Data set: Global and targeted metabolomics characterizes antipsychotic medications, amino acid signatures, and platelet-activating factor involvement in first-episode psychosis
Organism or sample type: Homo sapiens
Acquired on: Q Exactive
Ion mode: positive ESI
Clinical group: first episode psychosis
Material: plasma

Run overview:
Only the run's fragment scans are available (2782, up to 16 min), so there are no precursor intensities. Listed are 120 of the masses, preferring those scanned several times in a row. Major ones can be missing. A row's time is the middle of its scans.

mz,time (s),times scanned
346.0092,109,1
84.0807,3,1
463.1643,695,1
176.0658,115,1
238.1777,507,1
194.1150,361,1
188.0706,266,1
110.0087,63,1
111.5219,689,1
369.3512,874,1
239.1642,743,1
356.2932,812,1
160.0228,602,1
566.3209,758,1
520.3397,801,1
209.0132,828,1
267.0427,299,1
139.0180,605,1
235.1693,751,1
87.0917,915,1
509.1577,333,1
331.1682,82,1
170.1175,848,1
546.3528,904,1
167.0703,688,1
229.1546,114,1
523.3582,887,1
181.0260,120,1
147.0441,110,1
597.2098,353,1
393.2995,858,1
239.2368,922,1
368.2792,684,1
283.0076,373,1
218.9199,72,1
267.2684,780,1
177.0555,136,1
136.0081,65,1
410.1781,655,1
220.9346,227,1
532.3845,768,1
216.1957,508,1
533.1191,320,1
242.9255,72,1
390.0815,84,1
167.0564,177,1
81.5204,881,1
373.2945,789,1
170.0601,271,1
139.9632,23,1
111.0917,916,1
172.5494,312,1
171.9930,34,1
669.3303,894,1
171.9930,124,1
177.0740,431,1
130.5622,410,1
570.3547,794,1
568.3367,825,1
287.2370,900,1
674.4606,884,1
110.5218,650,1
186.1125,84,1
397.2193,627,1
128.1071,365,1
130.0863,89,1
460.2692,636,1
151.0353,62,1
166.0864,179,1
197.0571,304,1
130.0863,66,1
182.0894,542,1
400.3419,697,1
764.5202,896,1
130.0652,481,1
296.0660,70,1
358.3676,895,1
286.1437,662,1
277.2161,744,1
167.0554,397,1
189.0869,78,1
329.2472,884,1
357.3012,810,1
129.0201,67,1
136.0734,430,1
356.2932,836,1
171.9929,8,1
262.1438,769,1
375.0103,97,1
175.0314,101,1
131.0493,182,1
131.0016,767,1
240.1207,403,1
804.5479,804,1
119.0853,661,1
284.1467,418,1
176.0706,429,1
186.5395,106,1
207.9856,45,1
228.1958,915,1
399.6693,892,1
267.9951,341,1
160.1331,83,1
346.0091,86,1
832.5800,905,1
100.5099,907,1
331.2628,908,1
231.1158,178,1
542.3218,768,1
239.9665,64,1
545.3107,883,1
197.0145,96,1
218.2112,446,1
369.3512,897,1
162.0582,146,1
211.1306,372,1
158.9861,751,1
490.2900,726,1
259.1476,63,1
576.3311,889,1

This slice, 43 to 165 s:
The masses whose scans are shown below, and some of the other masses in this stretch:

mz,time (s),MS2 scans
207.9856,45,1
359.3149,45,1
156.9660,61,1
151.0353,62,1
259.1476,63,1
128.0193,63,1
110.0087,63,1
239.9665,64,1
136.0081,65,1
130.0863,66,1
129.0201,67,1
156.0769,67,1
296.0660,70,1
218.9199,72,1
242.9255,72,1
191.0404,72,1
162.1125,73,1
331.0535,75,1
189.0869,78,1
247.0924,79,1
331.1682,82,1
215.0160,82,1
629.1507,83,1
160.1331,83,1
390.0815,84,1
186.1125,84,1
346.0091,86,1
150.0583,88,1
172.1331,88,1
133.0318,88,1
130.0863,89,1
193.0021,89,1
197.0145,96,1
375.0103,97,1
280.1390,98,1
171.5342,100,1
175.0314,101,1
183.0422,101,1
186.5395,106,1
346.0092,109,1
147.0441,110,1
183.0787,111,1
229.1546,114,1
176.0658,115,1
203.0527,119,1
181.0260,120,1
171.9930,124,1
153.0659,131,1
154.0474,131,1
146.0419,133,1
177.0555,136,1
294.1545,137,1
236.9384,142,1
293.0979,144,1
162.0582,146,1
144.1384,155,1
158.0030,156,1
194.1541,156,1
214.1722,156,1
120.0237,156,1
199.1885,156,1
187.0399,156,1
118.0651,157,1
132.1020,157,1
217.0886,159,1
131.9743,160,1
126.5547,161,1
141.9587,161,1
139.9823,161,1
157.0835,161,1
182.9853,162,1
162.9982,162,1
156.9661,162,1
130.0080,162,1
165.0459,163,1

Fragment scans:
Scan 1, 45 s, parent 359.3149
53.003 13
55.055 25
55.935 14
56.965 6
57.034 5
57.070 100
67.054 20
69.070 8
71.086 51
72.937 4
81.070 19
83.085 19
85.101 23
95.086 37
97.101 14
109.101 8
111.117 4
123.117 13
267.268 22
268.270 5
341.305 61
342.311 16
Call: C21H42O4, seen as [M+H]+: MG 18:0.
Annotated peaks: 55.055 C4H7+; 57.034 C3H5O+; 57.070 C4H9+; 67.054 C5H7+; 69.070 C5H9+; 71.086 C5H11+; 81.070 C6H9+; 83.085 C6H11+; 85.101 C6H13+; 95.086 C7H11+; 97.101 C7H13+; 109.101 C8H13+; 111.117 C8H15+; 123.117 C9H15+; 267.268 C18H35O+ loss of C3H8O3; 341.305 C21H41O3+ loss of H2O

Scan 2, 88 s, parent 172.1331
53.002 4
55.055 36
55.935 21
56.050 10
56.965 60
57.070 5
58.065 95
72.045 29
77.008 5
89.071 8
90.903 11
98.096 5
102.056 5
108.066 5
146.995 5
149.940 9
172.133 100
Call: Composition C9H18NO2+; not identified further. (p = 0.98).
Annotated peaks: 53.002 C3HO+; 55.055 C4H7+; 56.050 C3H6N+; 57.070 C4H9+; 58.065 C3H8N+; 72.045 C3H6NO+; 98.096 C6H12N+ loss of C3H6O2; 172.133 C9H18NO2+ (precursor)

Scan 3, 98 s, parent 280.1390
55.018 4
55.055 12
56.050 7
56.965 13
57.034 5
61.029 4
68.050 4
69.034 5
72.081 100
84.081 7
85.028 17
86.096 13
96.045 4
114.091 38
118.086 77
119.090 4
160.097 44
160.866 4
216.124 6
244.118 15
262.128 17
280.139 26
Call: Ion C11H22NO7+, likely [M+H]+ of C11H21NO7; structure open. (p = 0.88).
Chance of each structure for C11H21NO7 [M+H]+: CC(C)C(NC1OC(CO)C(O)C(O)C1O)C(=O)O (0.15); CC(C)C(NC(C=O)C(O)C(O)C(O)CO)C(=O)O (0.12); Fructosyl valine, CC(C)C(NC1(CO)OC(CO)C(O)C1O)C(=O)O (0.04); CC(C)C(N)C(=O)OC(C=O)C(O)C(O)C(O)CO (0.03); none of these (0.66)
Annotated peaks: 55.055 C4H7+; 56.050 C3H6N+; 57.034 C3H5O+; 69.034 C4H5O+; 72.081 C4H10N+; 84.081 C5H10N+; 85.028 C4H5O2+; 86.096 C5H12N+; 114.091 C6H12NO+; 118.086 C5H12NO2+; 160.097 C7H14NO3+; 216.124 C10H18NO4+ loss of CH2O2 + H2O; 244.118 C11H18NO5+ loss of 2 H2O; 262.128 C11H20NO6+ loss of H2O; 280.139 C11H22NO7+ (precursor)

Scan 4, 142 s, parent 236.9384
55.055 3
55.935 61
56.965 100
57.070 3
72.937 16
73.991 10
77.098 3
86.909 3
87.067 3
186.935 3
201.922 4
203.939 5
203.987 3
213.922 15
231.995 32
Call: Reads as inorganic or metal-containing ion. (p = 0.80)

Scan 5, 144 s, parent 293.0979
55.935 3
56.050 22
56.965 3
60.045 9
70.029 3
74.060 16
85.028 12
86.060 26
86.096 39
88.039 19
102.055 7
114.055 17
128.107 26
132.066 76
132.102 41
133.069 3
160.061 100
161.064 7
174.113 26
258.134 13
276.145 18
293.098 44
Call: [M+H]+ of C10H16N2O8; probably EDTA, O=C(O)CN(CCN(CC(=O)O)CC(=O)O)CC(=O)O or a near isomer. (p = 0.71).
Chance of each structure for C10H16N2O8 [M+H]+: EDTA, O=C(O)CN(CCN(CC(=O)O)CC(=O)O)CC(=O)O (0.43); O=CC(O)N(CCN(CC(=O)O)CC(=O)O)CC(=O)O (0.04); CC(=O)ON(CCN(CC(=O)O)CC(=O)O)CC(=O)O (0.04); C=C(OO)N(CCN(CC(=O)O)CC(=O)O)C(=C)OO (0.03); none of these (0.46)
Annotated peaks: 56.050 C3H6N+; 60.045 C2H6NO+; 74.060 C3H8NO+; 85.028 C4H5O2+; 86.060 C4H8NO+; 86.096 C5H12N+; 88.039 C3H6NO2+; 102.055 C4H8NO2+; 114.055 C5H8NO2+; 128.107 C7H14NO+; 132.066 C5H10NO3+; 132.102 C6H14NO2+; 160.061 C6H10NO4+; 174.113 C8H16NO3+; 293.098 C10H17N2O8+ (precursor)

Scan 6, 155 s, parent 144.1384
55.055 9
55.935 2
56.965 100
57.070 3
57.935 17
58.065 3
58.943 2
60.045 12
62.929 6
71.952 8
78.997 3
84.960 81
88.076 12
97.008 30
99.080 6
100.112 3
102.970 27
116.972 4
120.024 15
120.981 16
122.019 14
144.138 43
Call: Tentative composition C8H18NO+. This spectrum alone may not be enough to confirm it. Some main peaks are unassigned, so the spectrum may be mixed.

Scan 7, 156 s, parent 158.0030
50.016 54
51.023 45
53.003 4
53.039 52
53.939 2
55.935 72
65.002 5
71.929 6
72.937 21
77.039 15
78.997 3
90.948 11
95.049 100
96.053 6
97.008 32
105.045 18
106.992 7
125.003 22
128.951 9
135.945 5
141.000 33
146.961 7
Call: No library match. No formula scored well.

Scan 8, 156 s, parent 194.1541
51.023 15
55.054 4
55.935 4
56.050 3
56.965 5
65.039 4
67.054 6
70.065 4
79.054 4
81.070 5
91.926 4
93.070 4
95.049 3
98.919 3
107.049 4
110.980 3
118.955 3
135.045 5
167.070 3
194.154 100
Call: Tentative composition C12H20NO+. (p = 0.81).
Chance of each structure for C12H19NO [M+H]+: 1-aminododeca-2,6,8,10-tetraen-5-ol, CC=CC=CC=CC(O)CC=CCN (0.28); CC12C=CC(NC=O)CC1CCCC2 (in silico) (0.04); none of these (0.68)
Annotated peaks: 51.023 C4H3+; 55.054 C4H7+; 56.050 C3H6N+; 65.039 C5H5+; 67.054 C5H7+; 70.065 C4H8N+; 79.054 C6H7+; 81.070 C6H9+; 93.070 C7H9+; 95.049 C6H7O+ loss of C6H13N; 107.049 C7H7O+ loss of C5H13N; 194.154 C12H20NO+ (precursor)

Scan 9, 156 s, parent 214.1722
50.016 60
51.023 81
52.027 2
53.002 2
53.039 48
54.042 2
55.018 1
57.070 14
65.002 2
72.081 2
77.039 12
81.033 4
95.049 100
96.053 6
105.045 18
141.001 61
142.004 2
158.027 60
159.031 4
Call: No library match. No formula scored well.

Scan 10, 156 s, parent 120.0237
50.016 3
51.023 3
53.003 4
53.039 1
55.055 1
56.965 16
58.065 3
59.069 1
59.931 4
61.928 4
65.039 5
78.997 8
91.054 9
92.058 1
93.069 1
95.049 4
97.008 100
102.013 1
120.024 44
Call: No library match. No formula scored well.

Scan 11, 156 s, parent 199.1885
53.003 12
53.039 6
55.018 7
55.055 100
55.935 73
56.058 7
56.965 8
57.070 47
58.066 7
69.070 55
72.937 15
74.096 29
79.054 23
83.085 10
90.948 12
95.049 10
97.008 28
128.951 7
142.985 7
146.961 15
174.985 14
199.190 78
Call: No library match. No formula scored well. By mass alone: 74.096 C4H12N+.

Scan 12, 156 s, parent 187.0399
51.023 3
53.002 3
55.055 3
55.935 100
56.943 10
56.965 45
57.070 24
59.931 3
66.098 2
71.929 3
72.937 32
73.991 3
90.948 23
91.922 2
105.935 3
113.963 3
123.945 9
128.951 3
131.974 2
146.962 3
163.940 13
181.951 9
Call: Reads as inorganic or metal-containing ion. (p = 0.80)

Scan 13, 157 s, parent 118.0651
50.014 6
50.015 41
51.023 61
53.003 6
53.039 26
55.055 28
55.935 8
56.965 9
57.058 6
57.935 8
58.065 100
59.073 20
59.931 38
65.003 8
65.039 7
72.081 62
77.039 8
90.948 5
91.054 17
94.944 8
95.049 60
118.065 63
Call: Composition C8H8N+; not identified further.

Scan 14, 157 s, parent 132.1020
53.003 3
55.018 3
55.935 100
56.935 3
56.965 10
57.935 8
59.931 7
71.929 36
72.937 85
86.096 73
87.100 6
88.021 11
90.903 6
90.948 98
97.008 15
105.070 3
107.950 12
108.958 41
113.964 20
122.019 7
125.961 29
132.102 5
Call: Composition C6H14NO2+; not identified further. Some main peaks are unassigned, so the spectrum may be mixed.

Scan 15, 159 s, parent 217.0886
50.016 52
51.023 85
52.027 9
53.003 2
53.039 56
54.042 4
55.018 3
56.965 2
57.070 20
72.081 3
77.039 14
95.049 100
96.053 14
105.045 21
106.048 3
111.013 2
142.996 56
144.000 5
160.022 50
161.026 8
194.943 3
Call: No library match. No formula scored well. By mass alone: 95.049 C6H7O+, 57.070 C4H9+, 53.039 C4H5+, 51.023 C4H3+.

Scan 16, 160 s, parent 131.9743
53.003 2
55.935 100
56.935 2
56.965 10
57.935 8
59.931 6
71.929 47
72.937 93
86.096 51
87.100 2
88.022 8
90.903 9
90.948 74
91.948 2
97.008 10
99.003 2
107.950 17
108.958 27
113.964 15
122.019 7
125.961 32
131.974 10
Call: Reads as inorganic or metal-containing ion. (p = 0.80)

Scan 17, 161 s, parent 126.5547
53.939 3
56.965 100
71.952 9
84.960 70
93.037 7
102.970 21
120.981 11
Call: Reads as inorganic or metal-containing ion. (p = 0.80)

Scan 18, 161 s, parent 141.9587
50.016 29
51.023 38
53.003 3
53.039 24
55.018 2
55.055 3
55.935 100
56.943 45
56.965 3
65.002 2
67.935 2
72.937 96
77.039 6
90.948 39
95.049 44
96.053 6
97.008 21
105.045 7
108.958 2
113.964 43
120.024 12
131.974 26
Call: Reads as iron adduct ion (FeC3H4NO2+). (p = 0.97)

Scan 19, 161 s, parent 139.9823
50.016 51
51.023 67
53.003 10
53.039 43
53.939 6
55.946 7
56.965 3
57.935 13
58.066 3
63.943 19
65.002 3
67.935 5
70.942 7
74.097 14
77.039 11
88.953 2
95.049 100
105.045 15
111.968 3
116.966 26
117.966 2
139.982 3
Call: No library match. No formula scored well.

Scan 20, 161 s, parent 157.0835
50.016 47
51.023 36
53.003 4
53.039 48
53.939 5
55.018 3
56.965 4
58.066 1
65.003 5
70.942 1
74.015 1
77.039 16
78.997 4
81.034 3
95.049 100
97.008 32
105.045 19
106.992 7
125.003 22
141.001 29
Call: Tentative composition C6H14NaO3+. This spectrum alone may not be enough to confirm it.

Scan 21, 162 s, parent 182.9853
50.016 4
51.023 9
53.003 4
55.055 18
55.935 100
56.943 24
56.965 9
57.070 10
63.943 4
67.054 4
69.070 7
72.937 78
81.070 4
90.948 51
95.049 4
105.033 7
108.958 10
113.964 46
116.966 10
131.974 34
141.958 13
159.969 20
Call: Reads as inorganic or metal-containing ion. (p = 0.80)

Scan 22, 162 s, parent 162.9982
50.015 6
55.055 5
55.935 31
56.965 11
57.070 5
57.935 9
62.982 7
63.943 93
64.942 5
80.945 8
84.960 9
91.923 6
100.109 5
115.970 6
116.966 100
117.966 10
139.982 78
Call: Reads as inorganic or metal-containing ion. (p = 0.80)

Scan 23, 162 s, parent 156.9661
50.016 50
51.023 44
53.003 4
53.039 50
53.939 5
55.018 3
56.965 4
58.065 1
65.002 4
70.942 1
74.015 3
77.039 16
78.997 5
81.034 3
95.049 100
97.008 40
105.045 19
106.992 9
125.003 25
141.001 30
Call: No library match. No formula scored well.

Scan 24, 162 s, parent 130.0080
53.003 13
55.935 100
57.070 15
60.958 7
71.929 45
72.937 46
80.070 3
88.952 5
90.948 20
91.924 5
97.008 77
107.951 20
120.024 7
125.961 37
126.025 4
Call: Reads as inorganic or metal-containing ion. (p = 0.80)

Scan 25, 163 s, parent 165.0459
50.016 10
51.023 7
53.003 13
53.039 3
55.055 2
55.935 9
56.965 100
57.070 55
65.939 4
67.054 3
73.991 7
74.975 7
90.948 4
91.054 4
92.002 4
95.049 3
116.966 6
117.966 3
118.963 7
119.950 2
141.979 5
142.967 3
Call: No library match. No formula scored well. By mass alone: 51.023 C4H3+.

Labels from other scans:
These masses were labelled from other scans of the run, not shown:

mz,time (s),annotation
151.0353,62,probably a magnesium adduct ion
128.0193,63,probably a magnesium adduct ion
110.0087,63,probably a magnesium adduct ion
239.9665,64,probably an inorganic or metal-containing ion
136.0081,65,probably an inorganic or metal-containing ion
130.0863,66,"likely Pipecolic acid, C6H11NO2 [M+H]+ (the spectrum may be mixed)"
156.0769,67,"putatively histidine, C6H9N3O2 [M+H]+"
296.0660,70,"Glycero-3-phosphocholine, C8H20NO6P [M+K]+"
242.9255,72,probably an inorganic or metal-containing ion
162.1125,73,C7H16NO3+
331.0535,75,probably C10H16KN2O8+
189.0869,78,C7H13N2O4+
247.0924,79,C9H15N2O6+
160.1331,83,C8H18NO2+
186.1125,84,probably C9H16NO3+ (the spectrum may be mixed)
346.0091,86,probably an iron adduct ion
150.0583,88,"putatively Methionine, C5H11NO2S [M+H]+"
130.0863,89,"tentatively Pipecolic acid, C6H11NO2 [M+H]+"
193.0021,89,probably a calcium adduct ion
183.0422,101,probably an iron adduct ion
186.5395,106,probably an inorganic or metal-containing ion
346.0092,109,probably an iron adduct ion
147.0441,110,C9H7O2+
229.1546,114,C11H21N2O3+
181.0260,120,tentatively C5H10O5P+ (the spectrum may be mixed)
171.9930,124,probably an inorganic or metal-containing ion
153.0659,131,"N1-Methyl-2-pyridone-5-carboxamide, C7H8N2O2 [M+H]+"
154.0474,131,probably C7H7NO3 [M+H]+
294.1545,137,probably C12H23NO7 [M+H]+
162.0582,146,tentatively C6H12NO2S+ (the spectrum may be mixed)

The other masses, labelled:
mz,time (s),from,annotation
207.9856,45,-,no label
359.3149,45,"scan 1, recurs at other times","putatively MG 18:0, C21H42O4 [M+H]+ (perhaps background, or a peak's tail)"
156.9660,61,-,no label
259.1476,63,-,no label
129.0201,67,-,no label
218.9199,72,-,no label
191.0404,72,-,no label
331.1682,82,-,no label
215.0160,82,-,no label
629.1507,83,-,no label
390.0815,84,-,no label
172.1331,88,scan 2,C9H18NO2+
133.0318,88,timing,probably [M+H-NH3]+ of the molecule that gives 150.0583 (putatively Methionine)
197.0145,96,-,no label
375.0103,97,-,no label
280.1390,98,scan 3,probably C11H21NO7 [M+H]+
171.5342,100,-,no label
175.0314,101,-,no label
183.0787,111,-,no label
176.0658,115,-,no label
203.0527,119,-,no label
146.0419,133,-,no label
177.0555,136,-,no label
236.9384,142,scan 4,probably an inorganic or metal-containing ion
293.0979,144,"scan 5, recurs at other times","likely EDTA or an isomer, C10H16N2O8 [M+H]+, usually a lab contaminant (perhaps background, or a peak's tail)"
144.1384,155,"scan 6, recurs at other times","tentatively C8H18NO+ (the spectrum may be mixed) (perhaps background, or a peak's tail)"
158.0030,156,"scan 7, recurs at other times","no label (perhaps background, or a peak's tail)"
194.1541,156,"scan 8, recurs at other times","tentatively C12H20NO+ (perhaps background, or a peak's tail)"
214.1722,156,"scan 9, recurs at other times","no label (perhaps background, or a peak's tail)"
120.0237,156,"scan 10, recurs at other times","no label (perhaps background, or a peak's tail)"
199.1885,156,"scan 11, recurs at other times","no label (perhaps background, or a peak's tail)"
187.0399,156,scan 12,probably an inorganic or metal-containing ion
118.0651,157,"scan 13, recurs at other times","probably C8H8N+ (perhaps background, or a peak's tail)"
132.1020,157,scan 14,probably C6H14NO2+ (the spectrum may be mixed)
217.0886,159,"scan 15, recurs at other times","no label (perhaps background, or a peak's tail)"
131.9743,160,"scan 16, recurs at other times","probably an inorganic or metal-containing ion (perhaps background, or a peak's tail)"
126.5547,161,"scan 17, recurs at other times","probably an inorganic or metal-containing ion (perhaps background, or a peak's tail)"
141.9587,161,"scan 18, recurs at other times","probably an iron adduct ion (perhaps background, or a peak's tail)"
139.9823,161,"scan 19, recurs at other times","no label (perhaps background, or a peak's tail)"
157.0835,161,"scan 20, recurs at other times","tentatively C6H14NaO3+ (perhaps background, or a peak's tail)"
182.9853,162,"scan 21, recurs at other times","probably an inorganic or metal-containing ion (perhaps background, or a peak's tail)"
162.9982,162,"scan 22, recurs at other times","probably an inorganic or metal-containing ion (perhaps background, or a peak's tail)"
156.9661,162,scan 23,no label
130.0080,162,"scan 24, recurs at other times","probably an inorganic or metal-containing ion (perhaps background, or a peak's tail)"
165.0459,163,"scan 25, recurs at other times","no label (perhaps background, or a peak's tail)"

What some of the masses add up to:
- At 88 s, 2 masses probably come from one molecule, putatively Methionine (C5H11NO2S): 150.0583 [M+H]+ and 133.0318 [M+H-NH3]+.